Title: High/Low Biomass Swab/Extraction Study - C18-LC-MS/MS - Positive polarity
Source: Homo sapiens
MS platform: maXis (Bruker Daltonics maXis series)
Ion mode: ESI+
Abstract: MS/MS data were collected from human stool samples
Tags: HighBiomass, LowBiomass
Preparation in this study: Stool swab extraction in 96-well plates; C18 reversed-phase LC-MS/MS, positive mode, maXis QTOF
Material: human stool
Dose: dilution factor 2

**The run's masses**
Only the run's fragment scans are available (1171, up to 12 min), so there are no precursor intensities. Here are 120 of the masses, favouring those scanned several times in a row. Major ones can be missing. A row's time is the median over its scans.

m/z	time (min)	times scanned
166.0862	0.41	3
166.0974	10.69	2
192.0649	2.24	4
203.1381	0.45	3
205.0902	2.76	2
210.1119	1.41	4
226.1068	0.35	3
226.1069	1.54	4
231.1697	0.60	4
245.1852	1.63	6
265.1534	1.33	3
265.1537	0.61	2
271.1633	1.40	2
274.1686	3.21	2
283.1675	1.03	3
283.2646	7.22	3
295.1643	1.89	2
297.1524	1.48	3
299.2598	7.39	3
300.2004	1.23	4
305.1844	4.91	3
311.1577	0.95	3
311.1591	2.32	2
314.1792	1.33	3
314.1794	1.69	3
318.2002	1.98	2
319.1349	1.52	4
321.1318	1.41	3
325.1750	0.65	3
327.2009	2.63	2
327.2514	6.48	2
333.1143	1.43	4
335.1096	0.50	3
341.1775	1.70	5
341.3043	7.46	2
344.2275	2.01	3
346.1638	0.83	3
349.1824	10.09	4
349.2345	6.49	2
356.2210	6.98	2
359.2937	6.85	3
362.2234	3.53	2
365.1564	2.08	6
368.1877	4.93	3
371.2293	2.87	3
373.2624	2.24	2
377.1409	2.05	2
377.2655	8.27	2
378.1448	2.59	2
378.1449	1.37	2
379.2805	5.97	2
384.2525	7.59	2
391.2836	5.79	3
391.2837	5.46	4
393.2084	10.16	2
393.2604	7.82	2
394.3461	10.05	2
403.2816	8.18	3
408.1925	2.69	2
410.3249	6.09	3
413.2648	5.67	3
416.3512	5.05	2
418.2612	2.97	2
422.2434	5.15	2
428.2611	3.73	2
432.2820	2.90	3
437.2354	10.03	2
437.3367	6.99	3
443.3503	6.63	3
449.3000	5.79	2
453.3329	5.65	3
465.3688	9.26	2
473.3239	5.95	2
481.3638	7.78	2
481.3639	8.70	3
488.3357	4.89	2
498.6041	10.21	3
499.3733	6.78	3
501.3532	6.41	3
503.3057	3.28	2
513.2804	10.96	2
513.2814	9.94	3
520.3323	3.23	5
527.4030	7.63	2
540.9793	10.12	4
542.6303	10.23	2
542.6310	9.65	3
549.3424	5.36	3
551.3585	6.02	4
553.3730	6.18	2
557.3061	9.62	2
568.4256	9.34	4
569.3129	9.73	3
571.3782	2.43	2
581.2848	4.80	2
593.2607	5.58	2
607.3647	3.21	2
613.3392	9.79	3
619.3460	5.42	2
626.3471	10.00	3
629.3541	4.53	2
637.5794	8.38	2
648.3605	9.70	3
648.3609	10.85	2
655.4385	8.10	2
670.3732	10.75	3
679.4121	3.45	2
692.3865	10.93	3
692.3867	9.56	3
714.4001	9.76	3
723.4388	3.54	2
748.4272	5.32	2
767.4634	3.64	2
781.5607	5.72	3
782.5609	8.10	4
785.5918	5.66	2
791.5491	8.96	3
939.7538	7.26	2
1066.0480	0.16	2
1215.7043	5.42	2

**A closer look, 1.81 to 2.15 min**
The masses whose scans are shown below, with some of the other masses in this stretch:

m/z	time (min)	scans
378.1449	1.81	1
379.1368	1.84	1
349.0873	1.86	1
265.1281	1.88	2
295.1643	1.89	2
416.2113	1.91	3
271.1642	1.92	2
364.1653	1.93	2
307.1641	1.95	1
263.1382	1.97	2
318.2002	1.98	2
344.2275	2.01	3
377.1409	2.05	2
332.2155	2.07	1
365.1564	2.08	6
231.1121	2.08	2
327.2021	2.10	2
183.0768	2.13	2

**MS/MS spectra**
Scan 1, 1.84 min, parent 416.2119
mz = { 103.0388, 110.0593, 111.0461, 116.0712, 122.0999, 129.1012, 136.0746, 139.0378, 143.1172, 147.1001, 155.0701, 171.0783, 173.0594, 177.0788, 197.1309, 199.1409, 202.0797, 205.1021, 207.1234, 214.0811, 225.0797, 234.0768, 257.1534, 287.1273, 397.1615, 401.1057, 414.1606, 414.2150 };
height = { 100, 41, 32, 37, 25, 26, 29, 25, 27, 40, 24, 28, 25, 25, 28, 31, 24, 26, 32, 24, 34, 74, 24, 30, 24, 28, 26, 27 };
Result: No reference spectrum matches. Formula: undetermined. By mass alone: 155.0701 C8H11O3+, 143.1172 C7H15N2O+, 103.0388 C4H7O3+.

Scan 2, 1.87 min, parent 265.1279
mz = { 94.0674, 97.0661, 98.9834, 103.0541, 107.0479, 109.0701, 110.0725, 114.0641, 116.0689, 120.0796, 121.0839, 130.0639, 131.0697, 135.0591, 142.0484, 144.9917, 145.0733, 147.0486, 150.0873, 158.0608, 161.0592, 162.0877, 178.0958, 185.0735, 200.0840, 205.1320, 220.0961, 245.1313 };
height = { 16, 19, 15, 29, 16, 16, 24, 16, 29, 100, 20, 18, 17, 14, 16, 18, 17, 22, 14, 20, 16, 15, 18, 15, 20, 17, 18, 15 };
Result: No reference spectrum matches. Formula candidates: C12H17N4O3+, score 0.08. By mass alone: 131.0697 C6H11O3+, 130.0639 C9H8N+, 120.0796 C8H10N+.

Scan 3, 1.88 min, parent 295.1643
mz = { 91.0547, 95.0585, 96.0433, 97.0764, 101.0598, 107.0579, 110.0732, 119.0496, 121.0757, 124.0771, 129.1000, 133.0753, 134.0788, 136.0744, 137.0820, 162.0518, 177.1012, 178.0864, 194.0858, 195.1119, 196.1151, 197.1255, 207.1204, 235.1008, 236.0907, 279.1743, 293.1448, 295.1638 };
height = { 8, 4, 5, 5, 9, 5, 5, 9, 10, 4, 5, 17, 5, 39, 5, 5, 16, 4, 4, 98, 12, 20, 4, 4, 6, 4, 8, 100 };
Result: Composition C15H23N2O4+; not identified further.
Peaks: 91.0547 C7H7+; 96.0433 C5H6NO+; 97.0764 C5H9N2+; 101.0598 C5H9O2+; 119.0496 C8H7O+; 121.0757 C7H9N2+; 133.0753 C8H9N2+; 136.0744 C8H10NO+; 177.1012 C10H13N2O+; 178.0864 C10H12NO2+; 195.1119 C10H15N2O2+; 236.0907 C12H14NO4+ (C3H9N lost); 295.1638 C15H23N2O4+ precursor

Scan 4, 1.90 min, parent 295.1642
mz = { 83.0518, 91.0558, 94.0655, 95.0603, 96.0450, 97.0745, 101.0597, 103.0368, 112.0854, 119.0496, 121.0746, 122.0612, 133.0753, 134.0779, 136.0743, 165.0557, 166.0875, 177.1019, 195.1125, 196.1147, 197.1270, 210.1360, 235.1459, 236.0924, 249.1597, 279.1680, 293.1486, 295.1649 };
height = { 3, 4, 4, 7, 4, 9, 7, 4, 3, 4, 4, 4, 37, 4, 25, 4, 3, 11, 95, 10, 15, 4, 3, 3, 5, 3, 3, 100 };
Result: Composition C15H23N2O4+; not identified further.
Peaks: 94.0655 C6H8N+; 95.0603 C5H7N2+; 96.0450 C5H6NO+; 101.0597 C5H9O2+; 119.0496 C8H7O+; 121.0746 C7H9N2+; 133.0753 C8H9N2+; 136.0743 C8H10NO+; 177.1019 C10H13N2O+; 195.1125 C10H15N2O2+; 197.1270 C10H17N2O2+ (C5H6O2 lost); 249.1597 C14H21N2O2+ (CH2O2 lost); 295.1649 C15H23N2O4+ precursor

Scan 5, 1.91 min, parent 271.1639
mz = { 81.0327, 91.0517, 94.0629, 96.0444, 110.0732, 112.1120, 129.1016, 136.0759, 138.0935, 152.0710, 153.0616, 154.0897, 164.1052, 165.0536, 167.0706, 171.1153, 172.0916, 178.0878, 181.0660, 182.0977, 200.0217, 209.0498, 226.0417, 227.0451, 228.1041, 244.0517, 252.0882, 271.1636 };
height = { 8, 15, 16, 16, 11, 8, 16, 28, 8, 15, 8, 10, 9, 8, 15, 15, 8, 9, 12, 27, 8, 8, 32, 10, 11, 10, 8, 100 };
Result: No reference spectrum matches. Formula: undetermined. By mass alone: 136.0759 C8H10NO+, 129.1016 C6H13N2O+, 112.1120 C7H14N+, 96.0444 C5H6NO+.

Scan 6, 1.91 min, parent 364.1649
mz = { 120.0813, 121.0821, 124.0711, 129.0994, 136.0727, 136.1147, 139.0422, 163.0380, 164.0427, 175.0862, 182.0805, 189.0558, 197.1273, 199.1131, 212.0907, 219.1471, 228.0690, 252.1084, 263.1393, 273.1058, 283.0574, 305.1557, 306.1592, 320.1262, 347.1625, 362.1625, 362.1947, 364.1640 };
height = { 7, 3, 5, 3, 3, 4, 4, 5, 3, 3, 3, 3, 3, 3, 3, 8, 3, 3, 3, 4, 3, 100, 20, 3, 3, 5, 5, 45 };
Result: Ion formula probably C21H22N3O3+.

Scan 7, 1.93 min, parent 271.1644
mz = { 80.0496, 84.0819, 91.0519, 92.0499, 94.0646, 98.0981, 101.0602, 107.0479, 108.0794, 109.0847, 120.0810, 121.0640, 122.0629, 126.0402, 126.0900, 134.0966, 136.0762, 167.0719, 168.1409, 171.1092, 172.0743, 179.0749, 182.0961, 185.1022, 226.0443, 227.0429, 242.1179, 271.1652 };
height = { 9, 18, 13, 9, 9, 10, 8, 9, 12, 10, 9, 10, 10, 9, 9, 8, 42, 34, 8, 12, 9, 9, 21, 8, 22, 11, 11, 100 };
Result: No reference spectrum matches. Formula: undetermined. By mass alone: 134.0966 C9H12N+, 120.0810 C8H10N+, 94.0646 C6H8N+, 92.0499 C6H6N+, 80.0496 C5H6N+.

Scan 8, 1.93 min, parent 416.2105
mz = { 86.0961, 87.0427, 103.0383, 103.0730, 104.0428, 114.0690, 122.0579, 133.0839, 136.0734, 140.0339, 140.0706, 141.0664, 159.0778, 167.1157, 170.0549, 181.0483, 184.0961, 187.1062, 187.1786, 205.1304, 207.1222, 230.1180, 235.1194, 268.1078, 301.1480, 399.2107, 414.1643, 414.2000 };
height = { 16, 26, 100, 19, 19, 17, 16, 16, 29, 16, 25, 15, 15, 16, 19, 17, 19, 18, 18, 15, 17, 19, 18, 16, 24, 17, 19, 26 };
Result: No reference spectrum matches. Formula: undetermined. By mass alone: 170.0549 C6H8N3O3+, 140.0706 C7H10NO2+, 140.0339 C6H6NO3+, 103.0383 C4H7O3+, 86.0961 C5H12N+.

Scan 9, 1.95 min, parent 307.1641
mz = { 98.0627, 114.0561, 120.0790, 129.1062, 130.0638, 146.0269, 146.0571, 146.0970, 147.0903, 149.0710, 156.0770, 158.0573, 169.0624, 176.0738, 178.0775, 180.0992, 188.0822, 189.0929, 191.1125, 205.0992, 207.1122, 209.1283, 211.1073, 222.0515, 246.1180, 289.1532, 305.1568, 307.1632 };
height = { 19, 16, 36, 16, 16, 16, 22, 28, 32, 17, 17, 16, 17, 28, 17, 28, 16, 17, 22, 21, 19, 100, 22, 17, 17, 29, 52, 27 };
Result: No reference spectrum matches. Formula: undetermined. Losses from the precursor: H2O to 289.1532.

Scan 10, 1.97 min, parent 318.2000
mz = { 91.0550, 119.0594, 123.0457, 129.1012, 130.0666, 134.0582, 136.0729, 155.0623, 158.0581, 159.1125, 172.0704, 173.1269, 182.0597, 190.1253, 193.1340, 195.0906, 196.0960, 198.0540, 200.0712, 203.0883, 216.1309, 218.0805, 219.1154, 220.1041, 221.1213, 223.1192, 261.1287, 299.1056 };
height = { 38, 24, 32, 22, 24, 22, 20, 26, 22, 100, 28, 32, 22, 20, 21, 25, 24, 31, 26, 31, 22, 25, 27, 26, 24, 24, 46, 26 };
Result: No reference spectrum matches. Formula: undetermined. By mass alone: 172.0704 C6H10N3O3+, 119.0594 C7H7N2+.

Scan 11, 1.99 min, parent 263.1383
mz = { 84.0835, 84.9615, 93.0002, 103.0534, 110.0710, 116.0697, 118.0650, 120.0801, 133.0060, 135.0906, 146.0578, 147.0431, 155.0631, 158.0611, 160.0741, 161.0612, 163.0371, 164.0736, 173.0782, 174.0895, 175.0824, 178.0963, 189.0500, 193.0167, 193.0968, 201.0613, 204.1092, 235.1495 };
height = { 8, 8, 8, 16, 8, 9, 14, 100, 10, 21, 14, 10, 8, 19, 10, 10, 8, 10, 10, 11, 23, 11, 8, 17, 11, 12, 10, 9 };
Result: C14H19N2O3+; most likely C14H18N2O3 as [M+H]+. No structure assigned.
Peaks: 103.0534 C8H7+; 116.0697 C5H10NO2+; 118.0650 C8H8N+; 120.0801 C8H10N+; 135.0906 C8H11N2+; 147.0431 C9H7O2+; 160.0741 C10H10NO+; 193.0968 C10H13N2O2+ (C4H6O lost)

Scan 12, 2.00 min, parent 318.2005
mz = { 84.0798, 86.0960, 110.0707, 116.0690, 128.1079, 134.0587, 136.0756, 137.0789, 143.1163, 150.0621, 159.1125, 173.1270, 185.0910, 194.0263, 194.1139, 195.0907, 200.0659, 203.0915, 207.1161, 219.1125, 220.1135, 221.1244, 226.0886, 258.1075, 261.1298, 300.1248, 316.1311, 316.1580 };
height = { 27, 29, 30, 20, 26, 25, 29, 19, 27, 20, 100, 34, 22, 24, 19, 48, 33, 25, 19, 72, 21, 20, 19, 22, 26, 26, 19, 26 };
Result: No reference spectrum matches. Formula: undetermined. By mass alone: 159.1125 C7H15N2O2+, 110.0707 C5H8N3+, 86.0960 C5H12N+, 84.0798 C5H10N+.

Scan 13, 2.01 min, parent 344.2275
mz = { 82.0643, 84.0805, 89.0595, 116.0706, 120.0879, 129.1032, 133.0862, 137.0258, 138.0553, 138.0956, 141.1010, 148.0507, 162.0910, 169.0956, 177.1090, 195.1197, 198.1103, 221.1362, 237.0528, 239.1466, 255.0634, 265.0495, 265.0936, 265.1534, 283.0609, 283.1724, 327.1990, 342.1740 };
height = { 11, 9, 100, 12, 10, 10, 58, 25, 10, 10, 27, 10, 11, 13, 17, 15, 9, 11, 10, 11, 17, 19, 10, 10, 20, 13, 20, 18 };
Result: C14H30O8, seen as [M+NH4]+; assigned to heptaethylene glycol, OCCOCCOCCOCCOCCOCCOCCO.

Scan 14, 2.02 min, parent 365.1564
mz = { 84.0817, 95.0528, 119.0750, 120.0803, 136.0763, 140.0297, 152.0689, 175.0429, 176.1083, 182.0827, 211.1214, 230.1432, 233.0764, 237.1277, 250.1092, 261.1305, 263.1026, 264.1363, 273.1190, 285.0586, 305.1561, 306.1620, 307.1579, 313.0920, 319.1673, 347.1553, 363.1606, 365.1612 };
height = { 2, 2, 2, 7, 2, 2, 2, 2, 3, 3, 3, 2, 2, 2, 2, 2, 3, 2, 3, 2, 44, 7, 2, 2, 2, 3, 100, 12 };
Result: Appears at about the same time as scan 13, and together they fit one molecule, C14H30O8, as [M+NH4]+ there and [M+K]+ here. The ion is then C14H30KO8+.

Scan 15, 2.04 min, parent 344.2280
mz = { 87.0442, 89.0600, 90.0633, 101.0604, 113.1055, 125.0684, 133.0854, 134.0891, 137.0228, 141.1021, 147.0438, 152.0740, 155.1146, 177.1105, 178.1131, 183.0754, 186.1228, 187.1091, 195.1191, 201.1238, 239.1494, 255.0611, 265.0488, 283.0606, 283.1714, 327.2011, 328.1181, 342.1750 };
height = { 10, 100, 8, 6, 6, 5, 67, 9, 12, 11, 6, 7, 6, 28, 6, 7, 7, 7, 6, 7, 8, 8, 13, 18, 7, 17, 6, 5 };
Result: Tentatively heptaethylene glycol, OCCOCCOCCOCCOCCOCCOCCO (C14H30O8, [M+NH4]+).
Ranked candidates for C14H30O8 [M+NH4]+: heptaethylene glycol, OCCOCCOCCOCCOCCOCCOCCO: 0.56; something else: 0.44
Peaks: 87.0442 C4H7O2+; 89.0600 C4H9O2+; 133.0854 C6H13O3+; 137.0228 C7H5O3+; 147.0438 C9H7O2+; 177.1105 C8H17O4+; 327.2011 C14H31O8+ (NH3 lost)

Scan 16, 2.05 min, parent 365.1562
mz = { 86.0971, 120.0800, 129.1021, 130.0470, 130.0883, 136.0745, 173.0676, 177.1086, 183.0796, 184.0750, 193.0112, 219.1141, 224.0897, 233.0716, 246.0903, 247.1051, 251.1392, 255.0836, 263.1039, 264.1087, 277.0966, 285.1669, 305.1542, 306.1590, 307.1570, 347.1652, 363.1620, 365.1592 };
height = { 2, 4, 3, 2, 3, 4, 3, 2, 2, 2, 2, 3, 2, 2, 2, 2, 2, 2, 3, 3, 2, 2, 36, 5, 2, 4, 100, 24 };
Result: Comes out with scan 13, and the two masses fit one molecule, C14H30O8, as [M+NH4]+ there and [M+K]+ here. That would make the ion C14H30KO8+.

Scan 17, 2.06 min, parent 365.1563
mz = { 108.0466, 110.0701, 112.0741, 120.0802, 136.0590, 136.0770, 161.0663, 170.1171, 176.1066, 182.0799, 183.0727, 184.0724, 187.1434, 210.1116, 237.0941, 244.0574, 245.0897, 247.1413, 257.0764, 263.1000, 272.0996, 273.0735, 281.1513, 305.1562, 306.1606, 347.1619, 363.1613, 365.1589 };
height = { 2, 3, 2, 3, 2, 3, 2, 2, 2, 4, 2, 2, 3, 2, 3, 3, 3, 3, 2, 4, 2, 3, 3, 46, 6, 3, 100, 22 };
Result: Comes out with scan 13, and the two masses fit one molecule, C14H30O8, as [M+NH4]+ there and [M+K]+ here. That would make the ion C14H30KO8+.

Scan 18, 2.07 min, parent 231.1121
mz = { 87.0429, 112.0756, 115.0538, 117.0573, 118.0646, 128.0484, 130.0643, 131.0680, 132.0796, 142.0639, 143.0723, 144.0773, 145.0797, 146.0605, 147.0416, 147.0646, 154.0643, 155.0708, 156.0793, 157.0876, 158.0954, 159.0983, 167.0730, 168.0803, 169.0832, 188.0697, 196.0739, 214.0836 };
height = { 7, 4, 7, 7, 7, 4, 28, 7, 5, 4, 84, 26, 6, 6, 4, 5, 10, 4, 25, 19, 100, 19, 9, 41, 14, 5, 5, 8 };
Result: Formula C13H14N2O2, ion [M+H]+. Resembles Tetrahydroharman-3-carboxylic acid (CC1NC(C(=O)O)Cc2c1[nH]c1ccccc21) but not peak for peak; possibly an isomer. Compound class: Harmala alkaloids.
Peaks: 115.0538 C9H7+; 118.0646 C8H8N+; 128.0484 C9H6N+; 130.0643 C9H8N+; 142.0639 C10H8N+ (C3H7NO2 lost); 143.0723 C10H9N+•; 146.0605 C9H8NO+ (C4H7NO lost); 154.0643 C11H8N+ (C2H7NO2 lost); 156.0793 C11H10N+ (C2H5NO2 lost); 157.0876 C11H11N+•; 158.0954 C11H12N+ (C2H3NO2 lost); 168.0803 C12H10N+ (CH5NO2 lost)

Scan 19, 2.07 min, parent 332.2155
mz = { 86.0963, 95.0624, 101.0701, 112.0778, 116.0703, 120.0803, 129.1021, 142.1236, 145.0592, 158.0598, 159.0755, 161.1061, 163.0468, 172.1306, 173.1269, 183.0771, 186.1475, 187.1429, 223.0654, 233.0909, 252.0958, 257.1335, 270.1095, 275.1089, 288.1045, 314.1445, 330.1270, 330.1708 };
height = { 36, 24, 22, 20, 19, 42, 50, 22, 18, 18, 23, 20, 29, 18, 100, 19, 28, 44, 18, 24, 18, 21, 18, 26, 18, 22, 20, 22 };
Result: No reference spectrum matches. Formula: undetermined. By mass alone: 161.1061 C10H13N2+, 159.0755 C6H11N2O3+, 129.1021 C6H13N2O+, 120.0803 C8H10N+, 116.0703 C5H10NO2+, 101.0701 C4H9N2O+, 86.0963 C5H12N+.

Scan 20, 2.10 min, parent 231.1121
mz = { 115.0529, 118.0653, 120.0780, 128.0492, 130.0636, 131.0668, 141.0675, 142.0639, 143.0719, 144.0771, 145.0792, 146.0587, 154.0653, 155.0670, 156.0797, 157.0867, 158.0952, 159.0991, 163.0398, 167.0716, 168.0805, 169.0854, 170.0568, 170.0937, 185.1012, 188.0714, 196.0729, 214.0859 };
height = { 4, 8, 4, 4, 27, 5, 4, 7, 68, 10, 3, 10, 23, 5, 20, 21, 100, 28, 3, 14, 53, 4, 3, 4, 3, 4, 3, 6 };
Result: [M+H]+ of C13H14N2O2. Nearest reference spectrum Tetrahydroharman-3-carboxylic acid, CC1NC(C(=O)O)Cc2c1[nH]c1ccccc21; the fit is partial, so an isomer is as likely. Belongs to Alkaloids and derivatives > Harmala alkaloids.
Peaks: 115.0529 C9H7+; 118.0653 C8H8N+; 128.0492 C9H6N+; 130.0636 C9H8N+; 142.0639 C10H8N+ (C3H7NO2 lost); 143.0719 C10H9N+•; 146.0587 C9H8NO+ (C4H7NO lost); 154.0653 C11H8N+ (C2H7NO2 lost); 156.0797 C11H10N+ (C2H5NO2 lost); 158.0952 C11H12N+ (C2H3NO2 lost); 167.0716 C12H9N+•; 168.0805 C12H10N+ (CH5NO2 lost)

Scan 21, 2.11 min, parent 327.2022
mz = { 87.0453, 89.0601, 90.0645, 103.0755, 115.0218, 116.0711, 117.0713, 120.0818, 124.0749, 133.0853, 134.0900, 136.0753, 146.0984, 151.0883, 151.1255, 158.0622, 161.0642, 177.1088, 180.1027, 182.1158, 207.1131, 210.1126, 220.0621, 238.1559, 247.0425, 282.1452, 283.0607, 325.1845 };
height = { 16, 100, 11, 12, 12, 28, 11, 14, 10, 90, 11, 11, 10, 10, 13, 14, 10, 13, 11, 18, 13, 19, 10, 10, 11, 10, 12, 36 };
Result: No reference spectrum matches. Formula: undetermined. Losses from the precursor: C2H7N to 282.1452. By mass alone: 136.0753 C8H10NO+, 133.0853 C6H13O3+, 103.0755 C5H11O2+, 89.0601 C4H9O2+.

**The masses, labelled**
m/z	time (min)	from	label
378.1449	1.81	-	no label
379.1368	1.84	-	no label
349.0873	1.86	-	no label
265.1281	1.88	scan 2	no label
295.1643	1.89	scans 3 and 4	C15H23N2O4+
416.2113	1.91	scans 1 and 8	no label
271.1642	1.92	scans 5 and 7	no label
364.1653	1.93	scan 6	tentatively C21H22N3O3+
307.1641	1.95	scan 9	no label
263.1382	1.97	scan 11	probably C14H18N2O3 [M+H]+
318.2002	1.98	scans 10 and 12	no label
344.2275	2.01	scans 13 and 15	likely heptaethylene glycol, C14H30O8 [M+NH4]+, usually a lab contaminant
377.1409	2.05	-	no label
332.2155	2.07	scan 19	no label
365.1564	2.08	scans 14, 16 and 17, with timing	probably [M+K]+ of the molecule that gives 344.2275 (likely heptaethylene glycol), usually a lab contaminant
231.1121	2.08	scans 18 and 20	tentatively Tetrahydroharman-3-carboxylic acid or an isomer, C13H14N2O2 [M+H]+
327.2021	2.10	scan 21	no label
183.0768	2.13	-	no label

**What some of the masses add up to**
- At 2.01 min, 2 masses probably come from one molecule, likely heptaethylene glycol (C14H30O8), usually a lab contaminant: 344.2275 [M+NH4]+ and 365.1564 [M+K]+.